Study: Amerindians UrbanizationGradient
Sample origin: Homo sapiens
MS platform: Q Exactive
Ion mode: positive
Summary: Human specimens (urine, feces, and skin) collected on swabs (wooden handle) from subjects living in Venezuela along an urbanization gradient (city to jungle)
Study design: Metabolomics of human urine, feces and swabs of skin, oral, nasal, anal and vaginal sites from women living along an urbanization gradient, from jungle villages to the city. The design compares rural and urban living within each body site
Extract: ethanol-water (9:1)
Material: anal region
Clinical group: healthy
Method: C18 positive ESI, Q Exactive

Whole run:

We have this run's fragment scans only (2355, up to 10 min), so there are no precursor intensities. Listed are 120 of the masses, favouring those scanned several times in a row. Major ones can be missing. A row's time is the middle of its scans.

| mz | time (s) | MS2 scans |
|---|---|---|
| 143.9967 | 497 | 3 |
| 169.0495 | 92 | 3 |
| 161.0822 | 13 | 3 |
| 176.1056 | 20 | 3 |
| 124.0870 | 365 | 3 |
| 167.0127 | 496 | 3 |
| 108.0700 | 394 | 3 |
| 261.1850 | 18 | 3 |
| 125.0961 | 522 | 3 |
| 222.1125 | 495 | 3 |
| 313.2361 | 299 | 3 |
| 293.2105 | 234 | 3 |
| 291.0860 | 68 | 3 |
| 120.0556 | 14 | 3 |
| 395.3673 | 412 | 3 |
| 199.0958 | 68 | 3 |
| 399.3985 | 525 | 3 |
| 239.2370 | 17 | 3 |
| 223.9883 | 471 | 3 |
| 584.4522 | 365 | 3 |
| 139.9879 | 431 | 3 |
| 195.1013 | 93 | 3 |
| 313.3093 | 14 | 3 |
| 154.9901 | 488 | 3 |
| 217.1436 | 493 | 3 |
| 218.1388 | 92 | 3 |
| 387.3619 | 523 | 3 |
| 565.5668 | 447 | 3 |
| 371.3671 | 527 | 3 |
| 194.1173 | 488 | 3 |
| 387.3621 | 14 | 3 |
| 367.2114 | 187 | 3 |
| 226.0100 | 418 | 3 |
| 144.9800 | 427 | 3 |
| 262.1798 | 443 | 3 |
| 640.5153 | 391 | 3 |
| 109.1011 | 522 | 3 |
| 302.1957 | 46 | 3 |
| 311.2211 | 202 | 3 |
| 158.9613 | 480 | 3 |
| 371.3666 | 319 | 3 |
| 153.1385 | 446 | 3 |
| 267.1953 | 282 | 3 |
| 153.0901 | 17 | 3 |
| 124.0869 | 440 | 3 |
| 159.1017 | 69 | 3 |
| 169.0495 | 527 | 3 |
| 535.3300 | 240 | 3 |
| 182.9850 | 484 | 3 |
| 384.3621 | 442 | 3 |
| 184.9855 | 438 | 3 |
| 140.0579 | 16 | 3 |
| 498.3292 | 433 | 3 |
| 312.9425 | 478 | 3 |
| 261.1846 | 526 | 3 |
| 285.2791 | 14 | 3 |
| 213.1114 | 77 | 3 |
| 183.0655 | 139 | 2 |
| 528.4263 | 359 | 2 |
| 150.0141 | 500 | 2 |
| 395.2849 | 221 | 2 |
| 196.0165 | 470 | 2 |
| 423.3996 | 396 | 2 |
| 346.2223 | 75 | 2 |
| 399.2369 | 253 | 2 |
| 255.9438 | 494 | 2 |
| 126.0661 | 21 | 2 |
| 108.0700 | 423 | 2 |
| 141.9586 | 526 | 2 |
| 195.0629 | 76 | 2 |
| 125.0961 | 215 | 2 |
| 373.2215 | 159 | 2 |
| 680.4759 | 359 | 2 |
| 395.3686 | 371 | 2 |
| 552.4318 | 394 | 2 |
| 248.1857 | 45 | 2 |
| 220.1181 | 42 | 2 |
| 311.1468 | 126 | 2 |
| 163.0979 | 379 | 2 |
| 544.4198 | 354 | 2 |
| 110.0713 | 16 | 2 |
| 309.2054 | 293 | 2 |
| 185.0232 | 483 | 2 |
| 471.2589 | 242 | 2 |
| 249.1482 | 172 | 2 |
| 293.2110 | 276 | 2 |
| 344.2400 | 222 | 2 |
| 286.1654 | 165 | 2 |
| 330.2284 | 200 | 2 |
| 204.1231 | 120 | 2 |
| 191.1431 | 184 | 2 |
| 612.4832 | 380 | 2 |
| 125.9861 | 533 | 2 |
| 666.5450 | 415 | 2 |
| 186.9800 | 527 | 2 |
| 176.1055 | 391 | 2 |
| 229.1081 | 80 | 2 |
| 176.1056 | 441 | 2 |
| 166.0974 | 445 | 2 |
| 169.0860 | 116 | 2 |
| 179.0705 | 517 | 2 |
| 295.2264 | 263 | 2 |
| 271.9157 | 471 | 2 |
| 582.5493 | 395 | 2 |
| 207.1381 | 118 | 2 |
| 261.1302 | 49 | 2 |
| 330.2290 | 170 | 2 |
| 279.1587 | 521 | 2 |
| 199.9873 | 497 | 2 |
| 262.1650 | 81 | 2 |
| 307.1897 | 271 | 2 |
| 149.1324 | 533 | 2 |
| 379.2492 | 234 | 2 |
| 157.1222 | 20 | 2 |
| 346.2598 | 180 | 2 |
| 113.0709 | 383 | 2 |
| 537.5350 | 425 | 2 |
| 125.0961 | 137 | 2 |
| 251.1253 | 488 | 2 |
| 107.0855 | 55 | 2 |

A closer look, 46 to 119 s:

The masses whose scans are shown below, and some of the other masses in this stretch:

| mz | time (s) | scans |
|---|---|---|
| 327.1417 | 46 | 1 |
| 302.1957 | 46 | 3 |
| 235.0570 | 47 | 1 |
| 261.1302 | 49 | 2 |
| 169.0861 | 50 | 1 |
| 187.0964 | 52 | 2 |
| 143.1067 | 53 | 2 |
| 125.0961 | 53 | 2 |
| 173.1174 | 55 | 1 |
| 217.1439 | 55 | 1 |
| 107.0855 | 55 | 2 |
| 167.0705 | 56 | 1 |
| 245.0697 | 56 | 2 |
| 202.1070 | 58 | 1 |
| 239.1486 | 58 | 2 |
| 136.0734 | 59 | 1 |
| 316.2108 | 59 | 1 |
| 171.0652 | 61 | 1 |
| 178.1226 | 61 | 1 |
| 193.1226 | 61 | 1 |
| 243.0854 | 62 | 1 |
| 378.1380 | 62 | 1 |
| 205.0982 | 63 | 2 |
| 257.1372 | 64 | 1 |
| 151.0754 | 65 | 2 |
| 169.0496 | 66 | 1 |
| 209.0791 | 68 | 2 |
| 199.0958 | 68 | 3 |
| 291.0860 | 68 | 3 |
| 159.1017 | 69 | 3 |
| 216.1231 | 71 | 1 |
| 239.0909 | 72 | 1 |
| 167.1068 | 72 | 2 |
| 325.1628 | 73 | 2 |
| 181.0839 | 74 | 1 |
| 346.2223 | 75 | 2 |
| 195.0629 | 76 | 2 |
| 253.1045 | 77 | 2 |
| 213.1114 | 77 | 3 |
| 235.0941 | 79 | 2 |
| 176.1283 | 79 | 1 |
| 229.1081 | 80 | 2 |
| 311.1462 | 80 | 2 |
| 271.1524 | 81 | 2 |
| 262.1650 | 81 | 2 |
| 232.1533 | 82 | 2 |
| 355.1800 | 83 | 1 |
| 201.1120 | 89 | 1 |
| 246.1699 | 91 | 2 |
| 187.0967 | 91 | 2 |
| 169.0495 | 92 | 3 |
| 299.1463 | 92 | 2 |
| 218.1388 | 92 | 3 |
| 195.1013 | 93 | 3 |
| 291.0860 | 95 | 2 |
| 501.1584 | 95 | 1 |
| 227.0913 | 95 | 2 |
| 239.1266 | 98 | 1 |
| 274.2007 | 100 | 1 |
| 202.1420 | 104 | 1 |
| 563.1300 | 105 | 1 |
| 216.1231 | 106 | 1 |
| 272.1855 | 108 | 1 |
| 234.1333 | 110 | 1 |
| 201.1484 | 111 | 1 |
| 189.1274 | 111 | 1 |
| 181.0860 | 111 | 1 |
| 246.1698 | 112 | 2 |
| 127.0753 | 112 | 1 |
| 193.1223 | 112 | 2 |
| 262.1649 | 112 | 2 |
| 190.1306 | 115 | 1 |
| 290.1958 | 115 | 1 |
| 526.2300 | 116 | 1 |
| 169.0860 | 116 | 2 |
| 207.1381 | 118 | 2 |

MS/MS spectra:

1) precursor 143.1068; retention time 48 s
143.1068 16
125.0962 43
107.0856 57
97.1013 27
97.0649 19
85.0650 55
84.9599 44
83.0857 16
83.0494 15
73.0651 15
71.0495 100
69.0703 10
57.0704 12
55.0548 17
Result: Likely formula C8H14O2 ([M+H]+, ion C8H15O2+). (p = 0.89).
Fragment ions:
- 143.1068 C8H15O2+ (precursor)
- 107.0856 C8H11+ loss of 2 H2O
- 97.1013 C7H13+ loss of CH2O2
- 97.0649 C6H9O+ loss of C2H6O
- 85.0650 C5H9O+ loss of C3H6O
- 83.0857 C6H11+ loss of C2H4O2
- 83.0494 C5H7O+ loss of C3H8O
- 73.0651 C4H9O+ loss of C4H6O
- 71.0495 C4H7O+ loss of C4H8O
- 69.0703 C5H9+ loss of C3H6O2
- 57.0704 C4H9+ loss of C4H6O2
- 55.0548 C4H7+ loss of C4H8O2

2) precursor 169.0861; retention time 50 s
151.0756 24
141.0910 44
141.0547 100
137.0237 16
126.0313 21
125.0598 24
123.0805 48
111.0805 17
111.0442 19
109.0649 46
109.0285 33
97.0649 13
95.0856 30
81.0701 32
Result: Composition C9H13O3+; not identified further. (p = 1.00).
Fragment ions:
- 151.0756 C9H11O2+ loss of H2O
- 141.0910 C8H13O2+ loss of CO
- 141.0547 C7H9O3+ loss of C2H4
- 126.0313 C6H6O3+•
- 125.0598 C7H9O2+ loss of C2H4O
- 111.0805 C7H11O+ loss of C2H2O2
- 111.0442 C6H7O2+ loss of C3H6O
- 109.0649 C7H9O+ loss of C2H4O2
- 109.0285 C6H5O2+ loss of C3H8O
- 97.0649 C6H9O+ loss of C3H4O2
- 95.0856 C7H11+ loss of C2H2O3
- 81.0701 C6H9+ loss of C3H4O3

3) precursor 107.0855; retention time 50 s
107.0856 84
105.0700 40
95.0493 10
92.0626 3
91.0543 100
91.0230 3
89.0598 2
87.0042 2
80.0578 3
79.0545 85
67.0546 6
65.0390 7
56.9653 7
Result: Composition C8H11+; not identified further. (p = 1.00).
Fragment ions:
- 107.0856 C8H11+ (precursor)
- 91.0543 C7H7+ loss of CH4
- 79.0545 C6H7+ loss of C2H4
- 67.0546 C5H7+ loss of C3H4
- 65.0390 C5H5+ loss of C3H6

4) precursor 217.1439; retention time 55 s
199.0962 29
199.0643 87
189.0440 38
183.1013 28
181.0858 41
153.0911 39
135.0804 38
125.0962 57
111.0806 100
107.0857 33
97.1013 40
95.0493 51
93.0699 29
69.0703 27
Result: Likely formula C11H20O4 ([M+H]+, ion C11H21O4+). (p = 0.91).
Fragment ions:
- 183.1013 C10H15O3+
- 153.0911 C9H13O2+
- 111.0806 C7H11O+
- 107.0857 C8H11+
- 97.1013 C7H13+
- 95.0493 C6H7O+
- 93.0699 C7H9+
- 69.0703 C5H9+

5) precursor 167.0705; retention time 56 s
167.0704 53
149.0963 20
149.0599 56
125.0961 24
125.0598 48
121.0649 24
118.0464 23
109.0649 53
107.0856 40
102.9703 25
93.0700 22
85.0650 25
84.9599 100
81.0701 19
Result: Likely formula C9H10O3 ([M+H]+, ion C9H11O3+). (p = 0.84).
Fragment ions:
- 167.0704 C9H11O3+ (precursor)
- 149.0599 C9H9O2+ loss of H2O
- 125.0598 C7H9O2+ loss of C2H2O
- 121.0649 C8H9O+ loss of CH2O2
- 109.0649 C7H9O+ loss of C2H2O2
- 93.0700 C7H9+ loss of C2H2O3
- 85.0650 C5H9O+ loss of C4H2O2
- 81.0701 C6H9+ loss of C3H2O3
Possible structures for C9H10O3 [M+H]+ (probability):
- 3-phenyllactic acid, O=C(O)C(O)Cc1ccccc1 6%
- 3-[5-(hydroxymethyl)furan-2-yl]-2-methylprop-2-enal, CC(C=O)=Cc1ccc(CO)o1 4%
- something else 90%

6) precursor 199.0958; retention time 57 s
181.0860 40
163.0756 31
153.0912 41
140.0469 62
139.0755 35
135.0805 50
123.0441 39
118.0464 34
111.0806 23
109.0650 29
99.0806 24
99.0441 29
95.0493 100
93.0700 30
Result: Composition C10H15O4+; not identified further. A better scan would help confirm this. (p = 0.96).
Fragment ions:
- 181.0860 C10H13O3+ loss of H2O
- 163.0756 C10H11O2+ loss of 2 H2O
- 153.0912 C9H13O2+ loss of CH2O2
- 140.0469 C7H8O3+•
- 139.0755 C8H11O2+ loss of C2H4O2
- 123.0441 C7H7O2+ loss of C3H8O2
- 111.0806 C7H11O+ loss of C3H4O3
- 109.0650 C7H9O+ loss of C3H6O3
- 99.0806 C6H11O+
- 99.0441 C5H7O2+
- 95.0493 C6H7O+
- 93.0700 C7H9+

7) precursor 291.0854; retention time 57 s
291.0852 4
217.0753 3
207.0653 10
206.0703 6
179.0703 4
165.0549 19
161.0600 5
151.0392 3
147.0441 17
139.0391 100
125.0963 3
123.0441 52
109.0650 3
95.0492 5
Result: Neutral formula C15H14O6 ([M+H]+); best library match epicatechin, SMILES O1c2cc(O)cc(O)c2CC(O)C1c1ccc(O)c(O)c1. Ambiguous: 3`,4,4`,5,7-Pentahydroxyflavan (Oc1cc(O)c2c(c1)OC(c1ccc(O)c(O)c1)CC2O) fits too.
Fragment ions:
- 291.0852 C15H15O6+ (precursor)
- 207.0653 C11H11O4+ loss of C4H4O2
- 179.0703 C10H11O3+
- 165.0549 C9H9O3+
- 161.0600 C10H9O2+
- 151.0392 C8H7O3+
- 147.0441 C9H7O2+
- 139.0391 C7H7O3+
- 123.0441 C7H7O2+
- 95.0492 C6H7O+

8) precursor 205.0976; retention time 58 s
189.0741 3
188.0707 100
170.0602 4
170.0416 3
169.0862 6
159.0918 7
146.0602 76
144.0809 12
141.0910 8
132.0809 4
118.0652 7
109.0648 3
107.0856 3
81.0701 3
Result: Tryptophan, C11H12N2O2, [M+H]+, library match (level 2). SMILES NC(Cc1c[nH]c2ccccc12)C(=O)O Could also be O=C(O)CNCc1c[nH]c2ccccc12.
Fragment ions:
- 188.0707 C11H10NO2+ loss of NH3
- 170.0602 C11H8NO+ loss of H2O + NH3
- 159.0918 C10H11N2+ loss of CH2O2
- 146.0602 C9H8NO+ loss of C2H5NO
- 144.0809 C10H10N+ loss of CH3NO2
- 132.0809 C9H10N+ loss of C2H3NO2
- 118.0652 C8H8N+ loss of C3H5NO2

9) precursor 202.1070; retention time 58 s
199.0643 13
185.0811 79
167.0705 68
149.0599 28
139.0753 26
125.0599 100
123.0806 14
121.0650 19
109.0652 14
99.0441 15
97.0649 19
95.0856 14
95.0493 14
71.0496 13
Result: Composition C9H16NO4+; not identified further. (p = 1.00).
Fragment ions:
- 185.0811 C9H13O4+ loss of NH3
- 167.0705 C9H11O3+ loss of H2O + NH3
- 149.0599 C9H9O2+ loss of 2 H2O + NH3
- 139.0753 C8H11O2+ loss of CH5NO2
- 125.0599 C7H9O2+ loss of C2H7NO2
- 121.0650 C8H9O+
- 109.0652 C7H9O+ loss of C2H7NO3
- 99.0441 C5H7O2+
- 97.0649 C6H9O+
- 95.0856 C7H11+
- 95.0493 C6H7O+
- 71.0496 C4H7O+

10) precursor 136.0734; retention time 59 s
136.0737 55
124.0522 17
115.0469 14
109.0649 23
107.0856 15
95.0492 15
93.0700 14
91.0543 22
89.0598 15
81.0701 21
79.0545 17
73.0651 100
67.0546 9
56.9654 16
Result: Composition C6H11NNaO+; not identified further. Another ion of the same compound would help confirm this. (p = 0.98).
Fragment ions:
- 136.0737 C6H11NNaO+ (precursor)
- 95.0492 C6H7O+
- 81.0701 C6H9+ loss of H2NNaO
- 79.0545 C6H7+
- 73.0651 C4H9O+ loss of C2H2NNa
- 67.0546 C5H7+ loss of CH4NNaO

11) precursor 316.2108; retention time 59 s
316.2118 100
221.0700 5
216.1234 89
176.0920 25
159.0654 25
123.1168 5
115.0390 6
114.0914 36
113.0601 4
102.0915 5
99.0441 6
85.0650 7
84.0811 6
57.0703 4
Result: Tentatively COC(=O)CCC(=O)OCCN1C(C)(C)CC(O)CC1(C)C (C16H29NO5, [M+H]+). (p = 0.62).
Fragment ions:
- 316.2118 C16H30NO5+ (precursor)
- 216.1234 C10H18NO4+
- 176.0920 C7H14NO4+
- 159.0654 C7H11O4+
- 123.1168 C9H15+
- 115.0390 C5H7O3+
- 114.0914 C6H12NO+
- 113.0601 C6H9O2+
- 102.0915 C5H12NO+
- 99.0441 C5H7O2+
- 85.0650 C5H9O+
- 84.0811 C5H10N+
Possible structures for C16H29NO5 [M+H]+ (probability):
- COC(=O)CCC(=O)OCCN1C(C)(C)CC(O)CC1(C)C 62%
- C=C(CC(=O)OC)OOCCN1C(C)(C)CC(O)CC1(C)C 6%
- COC(=O)CCC(=O)OCCN1C(C)(C)CCC(O)C1(C)C 3%
- something else 29%

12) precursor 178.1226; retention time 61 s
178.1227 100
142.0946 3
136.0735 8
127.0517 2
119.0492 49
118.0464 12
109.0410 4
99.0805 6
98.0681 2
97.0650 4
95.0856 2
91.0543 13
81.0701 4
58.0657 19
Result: Composition C11H16NO+; not identified further. (p = 1.00).
Fragment ions:
- 178.1227 C11H16NO+ (precursor)
- 119.0492 C8H7O+ loss of C3H9N
- 99.0805 C6H11O+ loss of C5H5N
- 97.0650 C6H9O+ loss of C5H7N
- 95.0856 C7H11+ loss of C4H5NO
- 91.0543 C7H7+ loss of C4H9NO
- 81.0701 C6H9+ loss of C5H7NO
- 58.0657 C3H8N+
Possible structures for C11H16NO [M]+ (probability):
- (2-formylphenyl)methyl-trimethylazanium, C[N+](C)(C)Cc1ccccc1C=O 16%
- trimethyl(phenacyl)azanium, C[N+](C)(C)CC(=O)c1ccccc1 9%
- (3-formylphenyl)methyl-trimethylazanium, C[N+](C)(C)Cc1cccc(C=O)c1 6%
- something else 69%

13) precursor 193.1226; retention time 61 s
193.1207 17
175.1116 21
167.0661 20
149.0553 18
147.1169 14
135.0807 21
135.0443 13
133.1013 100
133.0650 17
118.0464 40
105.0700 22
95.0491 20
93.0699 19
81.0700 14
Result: Composition C12H17O2+; not identified further. May be an in-source fragment. (p = 0.99).
Fragment ions:
- 193.1207 C12H17O2+ (precursor)
- 175.1116 C12H15O+ loss of H2O
- 147.1169 C11H15+ loss of CH2O2
- 135.0443 C8H7O2+ loss of C4H10
- 133.0650 C9H9O+ loss of C3H8O
- 105.0700 C8H9+ loss of C4H8O2
- 95.0491 C6H7O+ loss of C6H10O
- 93.0699 C7H9+
- 81.0700 C6H9+

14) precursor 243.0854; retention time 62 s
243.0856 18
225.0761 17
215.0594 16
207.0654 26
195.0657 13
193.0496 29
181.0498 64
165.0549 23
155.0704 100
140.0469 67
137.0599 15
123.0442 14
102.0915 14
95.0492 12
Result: Likely formula C11H14O6 ([M+H]+, ion C11H15O6+). (p = 0.97).
Fragment ions:
- 243.0856 C11H15O6+ (precursor)
- 225.0761 C11H13O5+ loss of H2O
- 207.0654 C11H11O4+ loss of 2 H2O
- 195.0657 C10H11O4+ loss of CH4O2
- 193.0496 C10H9O4+
- 181.0498 C9H9O4+ loss of C2H6O2
- 165.0549 C9H9O3+ loss of C2H6O3
- 155.0704 C8H11O3+ loss of C3H4O3
- 140.0469 C7H8O3+•
- 137.0599 C8H9O2+
- 123.0442 C7H7O2+
- 95.0492 C6H7O+
Possible structures for C11H14O6 [M+H]+ (probability):
- 2,3-dihydroxy-1-(4-hydroxy-3,5-dimethoxyphenyl)propan-1-one, COc1cc(C(=O)C(O)CO)cc(OC)c1O 48%
- methyl 2-hydroxy-2-(4-hydroxy-3,5-dimethoxyphenyl)acetate, COC(=O)C(O)c1cc(OC)c(O)c(OC)c1 4%
- something else 48%

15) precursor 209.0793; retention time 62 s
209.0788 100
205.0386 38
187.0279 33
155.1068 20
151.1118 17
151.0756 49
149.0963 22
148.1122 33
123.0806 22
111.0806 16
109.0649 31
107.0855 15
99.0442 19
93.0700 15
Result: Fragments with one fitting formula: 107.0855 C8H11+, 93.0700 C7H9+.

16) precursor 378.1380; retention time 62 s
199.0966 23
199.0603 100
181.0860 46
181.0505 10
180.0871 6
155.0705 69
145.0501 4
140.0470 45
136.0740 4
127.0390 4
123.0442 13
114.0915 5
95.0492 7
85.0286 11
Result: Glucosyringic acid, COc1cc(C(=O)O)cc(OC)c1OC1OC(CO)C(O)C(O)C1O or a close isomer (C15H20O10, [M+NH4]+). (p = 0.94).
Fragment ions:
- 199.0966 C10H15O4+
- 199.0603 C9H11O5+
- 181.0860 C10H13O3+
- 181.0505 C9H9O4+
- 180.0871 C6H14NO5+
- 155.0705 C8H11O3+
- 145.0501 C6H9O4+
- 140.0470 C7H8O3+•
- 123.0442 C7H7O2+
- 95.0492 C6H7O+
- 85.0286 C4H5O2+
Possible structures for C15H20O10 [M+NH4]+ (probability):
- Glucosyringic acid, COc1cc(C(=O)O)cc(OC)c1OC1OC(CO)C(O)C(O)C1O 35%
- Benzoic acid + 1O, 2MeO, O-Hex, COc1cc(C(=O)OC2OC(CO)C(O)C(O)C2O)cc(OC)c1O 18%
- something else 47%

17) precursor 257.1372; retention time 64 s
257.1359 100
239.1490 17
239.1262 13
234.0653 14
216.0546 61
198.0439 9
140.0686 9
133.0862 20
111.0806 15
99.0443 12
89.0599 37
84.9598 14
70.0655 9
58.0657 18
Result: Neutral losses: H2O to 239.1262. Fragments with one fitting formula: 89.0599 C4H9O2+, 70.0655 C4H8N+, 58.0657 C3H8N+. Often a marker: 89.0599 (polyethylene glycol unit); isomers are possible.

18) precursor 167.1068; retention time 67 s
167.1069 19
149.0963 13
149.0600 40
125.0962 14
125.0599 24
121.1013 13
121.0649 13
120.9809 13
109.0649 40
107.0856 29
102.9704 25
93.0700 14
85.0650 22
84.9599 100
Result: Likely formula C10H14O2 ([M+H]+, ion C10H15O2+). (p = 0.83).
Fragment ions:
- 167.1069 C10H15O2+ (precursor)
- 125.0599 C7H9O2+ loss of C3H6
- 121.0649 C8H9O+ loss of C2H6O
- 109.0649 C7H9O+ loss of C3H6O
- 107.0856 C8H11+ loss of C2H4O2
- 93.0700 C7H9+ loss of C3H6O2
- 85.0650 C5H9O+ loss of C5H6O

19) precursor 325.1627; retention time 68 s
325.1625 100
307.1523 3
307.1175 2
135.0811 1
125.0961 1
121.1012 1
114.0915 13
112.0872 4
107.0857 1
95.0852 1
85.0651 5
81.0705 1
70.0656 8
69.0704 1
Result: Neutral losses: H2O to 307.1523. Fragments with one fitting formula: 107.0857 C8H11+, 95.0852 C7H11+, 85.0651 C5H9O+, 81.0705 C6H9+, 70.0656 C4H8N+, 69.0704 C5H9+. Often a marker: 70.0656 (proline immonium); isomers are possible.

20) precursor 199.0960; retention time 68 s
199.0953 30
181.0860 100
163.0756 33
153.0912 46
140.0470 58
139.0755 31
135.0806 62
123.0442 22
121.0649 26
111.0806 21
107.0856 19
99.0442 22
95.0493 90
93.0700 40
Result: Composition C10H15O4+; not identified further. A better scan would help confirm this. (p = 0.97).
Fragment ions:
- 199.0953 C10H15O4+ (precursor)
- 181.0860 C10H13O3+ loss of H2O
- 163.0756 C10H11O2+ loss of 2 H2O
- 153.0912 C9H13O2+ loss of CH2O2
- 140.0470 C7H8O3+•
- 139.0755 C8H11O2+ loss of C2H4O2
- 123.0442 C7H7O2+ loss of C3H8O2
- 121.0649 C8H9O+ loss of C2H6O3
- 111.0806 C7H11O+ loss of C3H4O3
- 107.0856 C8H11+ loss of C2H4O4
- 99.0442 C5H7O2+
- 95.0493 C6H7O+
- 93.0700 C7H9+

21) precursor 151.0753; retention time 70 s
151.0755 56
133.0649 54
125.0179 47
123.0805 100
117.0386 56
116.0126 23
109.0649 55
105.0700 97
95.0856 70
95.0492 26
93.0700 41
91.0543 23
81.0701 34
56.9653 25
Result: Composition C9H11O2+; not identified further. (p = 0.99).
Fragment ions:
- 151.0755 C9H11O2+ (precursor)
- 133.0649 C9H9O+ loss of H2O
- 109.0649 C7H9O+ loss of C2H2O
- 105.0700 C8H9+ loss of CH2O2
- 95.0856 C7H11+ loss of C2O2
- 95.0492 C6H7O+ loss of C3H4O
- 93.0700 C7H9+ loss of C2H2O2
- 91.0543 C7H7+ loss of C2H4O2
- 81.0701 C6H9+ loss of C3H2O2

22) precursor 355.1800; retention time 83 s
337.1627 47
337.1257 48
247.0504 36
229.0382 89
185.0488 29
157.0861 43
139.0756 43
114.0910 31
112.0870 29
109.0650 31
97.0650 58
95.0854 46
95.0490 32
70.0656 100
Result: Fragments with one fitting formula: 97.0650 C6H9O+, 95.0854 C7H11+, 70.0656 C4H8N+. Often a marker: 70.0656 (proline immonium); isomers are possible.

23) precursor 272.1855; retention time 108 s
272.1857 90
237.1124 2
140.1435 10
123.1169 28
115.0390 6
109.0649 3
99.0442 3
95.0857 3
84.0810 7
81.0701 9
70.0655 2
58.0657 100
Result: Likely formula C14H25NO4 ([M+H]+, ion C14H26NO4+). (p = 0.96).
Fragment ions:
- 272.1857 C14H26NO4+ (precursor)
- 140.1435 C9H18N+
- 123.1169 C9H15+
- 115.0390 C5H7O3+
- 84.0810 C5H10N+
- 81.0701 C6H9+
- 58.0657 C3H8N+
Possible structures for C14H25NO4 [M+H]+ (probability):
- COC(=O)CCC(=O)OC1CC(C)(C)NC(C)(C)C1 25%
- CC1(C)CC(OC(=O)CCCC(=O)O)CC(C)(C)N1 23%
- CC(CC(=O)OC1CC(C)(C)NC(C)(C)C1)C(=O)O 4%
- something else 48%

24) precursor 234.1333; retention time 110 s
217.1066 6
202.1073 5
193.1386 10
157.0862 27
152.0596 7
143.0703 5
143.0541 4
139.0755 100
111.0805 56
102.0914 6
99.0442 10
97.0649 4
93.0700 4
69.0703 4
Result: Likely formula C10H16O5 ([M+NH4]+, ion C10H20NO5+). (p = 0.96).
Fragment ions:
- 217.1066 C10H17O5+ loss of NH3
- 202.1073 C9H16NO4+ loss of CH4O
- 157.0862 C8H13O3+ loss of C2H7NO2
- 143.0703 C7H11O3+ loss of C3H9NO2
- 139.0755 C8H11O2+
- 111.0805 C7H11O+
- 99.0442 C5H7O2+
- 97.0649 C6H9O+

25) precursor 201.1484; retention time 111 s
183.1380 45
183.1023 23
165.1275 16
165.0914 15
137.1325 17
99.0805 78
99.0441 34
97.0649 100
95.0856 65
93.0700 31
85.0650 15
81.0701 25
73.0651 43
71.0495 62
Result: Likely formula C11H20O3 ([M+H]+, ion C11H21O3+). (p = 0.87).
Fragment ions:
- 183.1380 C11H19O2+ loss of H2O
- 165.1275 C11H17O+ loss of 2 H2O
- 137.1325 C10H17+ loss of CH2O2 + H2O
- 99.0805 C6H11O+
- 99.0441 C5H7O2+
- 97.0649 C6H9O+
- 95.0856 C7H11+
- 93.0700 C7H9+
- 85.0650 C5H9O+
- 81.0701 C6H9+
- 73.0651 C4H9O+
- 71.0495 C4H7O+

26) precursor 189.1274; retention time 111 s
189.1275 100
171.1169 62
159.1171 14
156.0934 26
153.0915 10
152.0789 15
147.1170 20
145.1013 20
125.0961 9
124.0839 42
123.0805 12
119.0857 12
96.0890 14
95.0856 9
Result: Composition C13H17O+; not identified further. (p = 0.99).
Fragment ions:
- 189.1275 C13H17O+ (precursor)
- 171.1169 C13H15+ loss of H2O
- 159.1171 C12H15+ loss of CH2O
- 156.0934 C12H12+•
- 147.1170 C11H15+ loss of C2H2O
- 145.1013 C11H13+ loss of C2H4O
- 119.0857 C9H11+ loss of C4H6O
- 95.0856 C7H11+ loss of C6H6O

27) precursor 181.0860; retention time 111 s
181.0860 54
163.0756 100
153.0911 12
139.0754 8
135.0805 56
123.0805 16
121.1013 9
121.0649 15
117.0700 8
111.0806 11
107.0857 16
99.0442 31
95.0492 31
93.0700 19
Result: Composition C10H13O3+; not identified further. (p = 1.00).
Fragment ions:
- 181.0860 C10H13O3+ (precursor)
- 163.0756 C10H11O2+ loss of H2O
- 153.0911 C9H13O2+ loss of CO
- 139.0754 C8H11O2+ loss of C2H2O
- 121.0649 C8H9O+ loss of C2H4O2
- 117.0700 C9H9+ loss of CH2O2 + H2O
- 111.0806 C7H11O+ loss of C3H2O2
- 107.0857 C8H11+ loss of C2H2O3
- 99.0442 C5H7O2+ loss of C5H6O
- 95.0492 C6H7O+ loss of C4H6O2
- 93.0700 C7H9+ loss of C3H4O3

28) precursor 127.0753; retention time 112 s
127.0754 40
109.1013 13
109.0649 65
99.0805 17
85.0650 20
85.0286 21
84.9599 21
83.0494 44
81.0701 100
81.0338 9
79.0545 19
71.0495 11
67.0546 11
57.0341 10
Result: Composition C7H11O2+; not identified further. May be an in-source fragment. (p = 1.00).
Fragment ions:
- 127.0754 C7H11O2+ (precursor)
- 109.0649 C7H9O+ loss of H2O
- 99.0805 C6H11O+ loss of CO
- 85.0650 C5H9O+ loss of C2H2O
- 85.0286 C4H5O2+ loss of C3H6
- 83.0494 C5H7O+ loss of C2H4O
- 81.0701 C6H9+ loss of CH2O2
- 81.0338 C5H5O+ loss of C2H6O
- 79.0545 C6H7+ loss of CH4O2
- 71.0495 C4H7O+ loss of C3H4O
- 67.0546 C5H7+ loss of C2H4O2
- 57.0341 C3H5O+ loss of C4H6O

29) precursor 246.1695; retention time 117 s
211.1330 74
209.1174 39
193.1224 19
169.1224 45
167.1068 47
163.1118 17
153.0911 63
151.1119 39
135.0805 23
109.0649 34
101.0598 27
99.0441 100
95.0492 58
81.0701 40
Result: Likely formula C12H20O4 ([M+NH4]+, ion C12H24NO4+). (p = 0.94).
Fragment ions:
- 211.1330 C12H19O3+ loss of H2O + NH3
- 193.1224 C12H17O2+ loss of 2 H2O + NH3
- 169.1224 C10H17O2+ loss of C2H7NO2
- 167.1068 C10H15O2+
- 163.1118 C11H15O+
- 153.0911 C9H13O2+
- 151.1119 C10H15O+
- 109.0649 C7H9O+
- 101.0598 C5H9O2+
- 99.0441 C5H7O2+
- 95.0492 C6H7O+
- 81.0701 C6H9+

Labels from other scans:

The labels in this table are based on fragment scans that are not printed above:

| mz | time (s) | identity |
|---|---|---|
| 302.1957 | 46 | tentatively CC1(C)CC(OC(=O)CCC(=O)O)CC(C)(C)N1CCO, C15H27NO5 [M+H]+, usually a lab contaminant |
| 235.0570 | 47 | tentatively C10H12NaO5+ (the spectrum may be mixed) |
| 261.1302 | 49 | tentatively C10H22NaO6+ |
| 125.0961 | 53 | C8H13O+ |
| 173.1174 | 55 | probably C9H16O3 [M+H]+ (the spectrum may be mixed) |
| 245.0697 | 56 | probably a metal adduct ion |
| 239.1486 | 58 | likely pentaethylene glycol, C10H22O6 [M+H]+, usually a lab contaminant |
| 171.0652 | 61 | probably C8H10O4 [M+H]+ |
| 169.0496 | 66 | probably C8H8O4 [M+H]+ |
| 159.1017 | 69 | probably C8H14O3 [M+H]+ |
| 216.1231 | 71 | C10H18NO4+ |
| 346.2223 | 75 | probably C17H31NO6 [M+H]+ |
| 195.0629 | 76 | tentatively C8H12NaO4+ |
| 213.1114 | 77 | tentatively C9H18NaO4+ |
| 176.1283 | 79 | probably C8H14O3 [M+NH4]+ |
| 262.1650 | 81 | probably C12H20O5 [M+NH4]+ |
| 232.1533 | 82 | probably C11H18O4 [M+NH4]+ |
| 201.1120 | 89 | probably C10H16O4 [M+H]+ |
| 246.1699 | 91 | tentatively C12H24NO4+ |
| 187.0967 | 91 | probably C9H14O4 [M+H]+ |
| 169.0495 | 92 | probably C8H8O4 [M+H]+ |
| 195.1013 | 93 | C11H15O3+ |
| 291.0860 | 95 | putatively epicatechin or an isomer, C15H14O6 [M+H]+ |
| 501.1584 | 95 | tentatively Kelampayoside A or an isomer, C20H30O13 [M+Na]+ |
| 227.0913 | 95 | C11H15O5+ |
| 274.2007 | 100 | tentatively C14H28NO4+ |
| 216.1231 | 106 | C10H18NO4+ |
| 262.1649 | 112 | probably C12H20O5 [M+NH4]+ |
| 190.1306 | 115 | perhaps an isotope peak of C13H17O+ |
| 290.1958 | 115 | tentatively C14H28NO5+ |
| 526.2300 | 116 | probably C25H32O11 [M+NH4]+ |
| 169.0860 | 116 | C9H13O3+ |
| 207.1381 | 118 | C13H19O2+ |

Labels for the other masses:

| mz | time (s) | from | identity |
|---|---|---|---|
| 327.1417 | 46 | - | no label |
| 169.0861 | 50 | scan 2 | C9H13O3+ |
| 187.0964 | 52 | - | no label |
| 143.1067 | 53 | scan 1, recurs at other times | probably C8H14O2 [M+H]+ (perhaps background, or a peak's tail) |
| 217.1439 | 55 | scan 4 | probably C11H20O4 [M+H]+ |
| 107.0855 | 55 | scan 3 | C8H11+ |
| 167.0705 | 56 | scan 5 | probably C9H10O3 [M+H]+ |
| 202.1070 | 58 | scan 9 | C9H16NO4+ |
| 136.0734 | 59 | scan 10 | probably C6H11NNaO+ |
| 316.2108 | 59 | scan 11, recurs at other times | tentatively COC(=O)CCC(=O)OCCN1C(C)(C)CC(O)CC1(C)C, C16H29NO5 [M+H]+, usually a lab contaminant (perhaps background, or a peak's tail) |
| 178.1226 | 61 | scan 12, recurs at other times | C11H16NO+ (perhaps background, or a peak's tail) |
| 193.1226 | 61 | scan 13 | C12H17O2+ |
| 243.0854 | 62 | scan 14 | probably C11H14O6 [M+H]+ |
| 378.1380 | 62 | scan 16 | Glucosyringic acid or an isomer, C15H20O10 [M+NH4]+ |
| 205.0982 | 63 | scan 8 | putatively Tryptophan or an isomer, C11H12N2O2 [M+H]+ |
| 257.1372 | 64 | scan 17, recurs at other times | no label (perhaps background, or a peak's tail) |
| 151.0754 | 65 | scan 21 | C9H11O2+ |
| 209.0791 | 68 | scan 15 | no label |
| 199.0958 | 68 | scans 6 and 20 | probably C10H15O4+ |
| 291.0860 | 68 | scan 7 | putatively epicatechin or an isomer, C15H14O6 [M+H]+ |
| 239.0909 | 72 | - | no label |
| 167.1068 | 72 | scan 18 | probably C10H14O2 [M+H]+ |
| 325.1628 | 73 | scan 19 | no label |
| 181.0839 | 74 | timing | probably [M+Na]+ of the molecule that gives 159.1017 (C8H14O3) |
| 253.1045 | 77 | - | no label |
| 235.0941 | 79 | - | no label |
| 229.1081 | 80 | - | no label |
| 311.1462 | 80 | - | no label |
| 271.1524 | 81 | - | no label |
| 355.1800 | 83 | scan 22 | no label |
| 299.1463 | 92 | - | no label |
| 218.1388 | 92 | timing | probably [M+NH4]+ of the molecule that gives 201.1120 (C10H16O4) |
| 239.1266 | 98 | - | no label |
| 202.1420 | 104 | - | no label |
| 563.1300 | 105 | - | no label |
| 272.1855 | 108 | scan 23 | probably C14H25NO4 [M+H]+ |
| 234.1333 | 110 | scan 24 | probably C10H16O5 [M+NH4]+ |
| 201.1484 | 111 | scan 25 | probably C11H20O3 [M+H]+ |
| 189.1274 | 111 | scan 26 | C13H17O+ |
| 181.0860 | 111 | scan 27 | C10H13O3+ |
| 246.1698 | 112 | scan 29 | probably C12H20O4 [M+NH4]+ |
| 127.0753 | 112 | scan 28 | C7H11O2+ |
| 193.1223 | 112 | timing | probably [M+H-2H2O]+ of the molecule that gives 246.1698 (C12H20O4) |

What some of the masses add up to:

- At 69 s, 2 masses probably come from one molecule, C8H14O3: 159.1017 [M+H]+ and 181.0839 [M+Na]+.
- At 89 s, 2 masses probably come from one molecule, C10H16O4: 201.1120 [M+H]+ and 218.1388 [M+NH4]+.
- At 112 s, 2 masses probably come from one molecule, C12H20O4: 246.1698 [M+NH4]+ and 193.1223 [M+H-2H2O]+.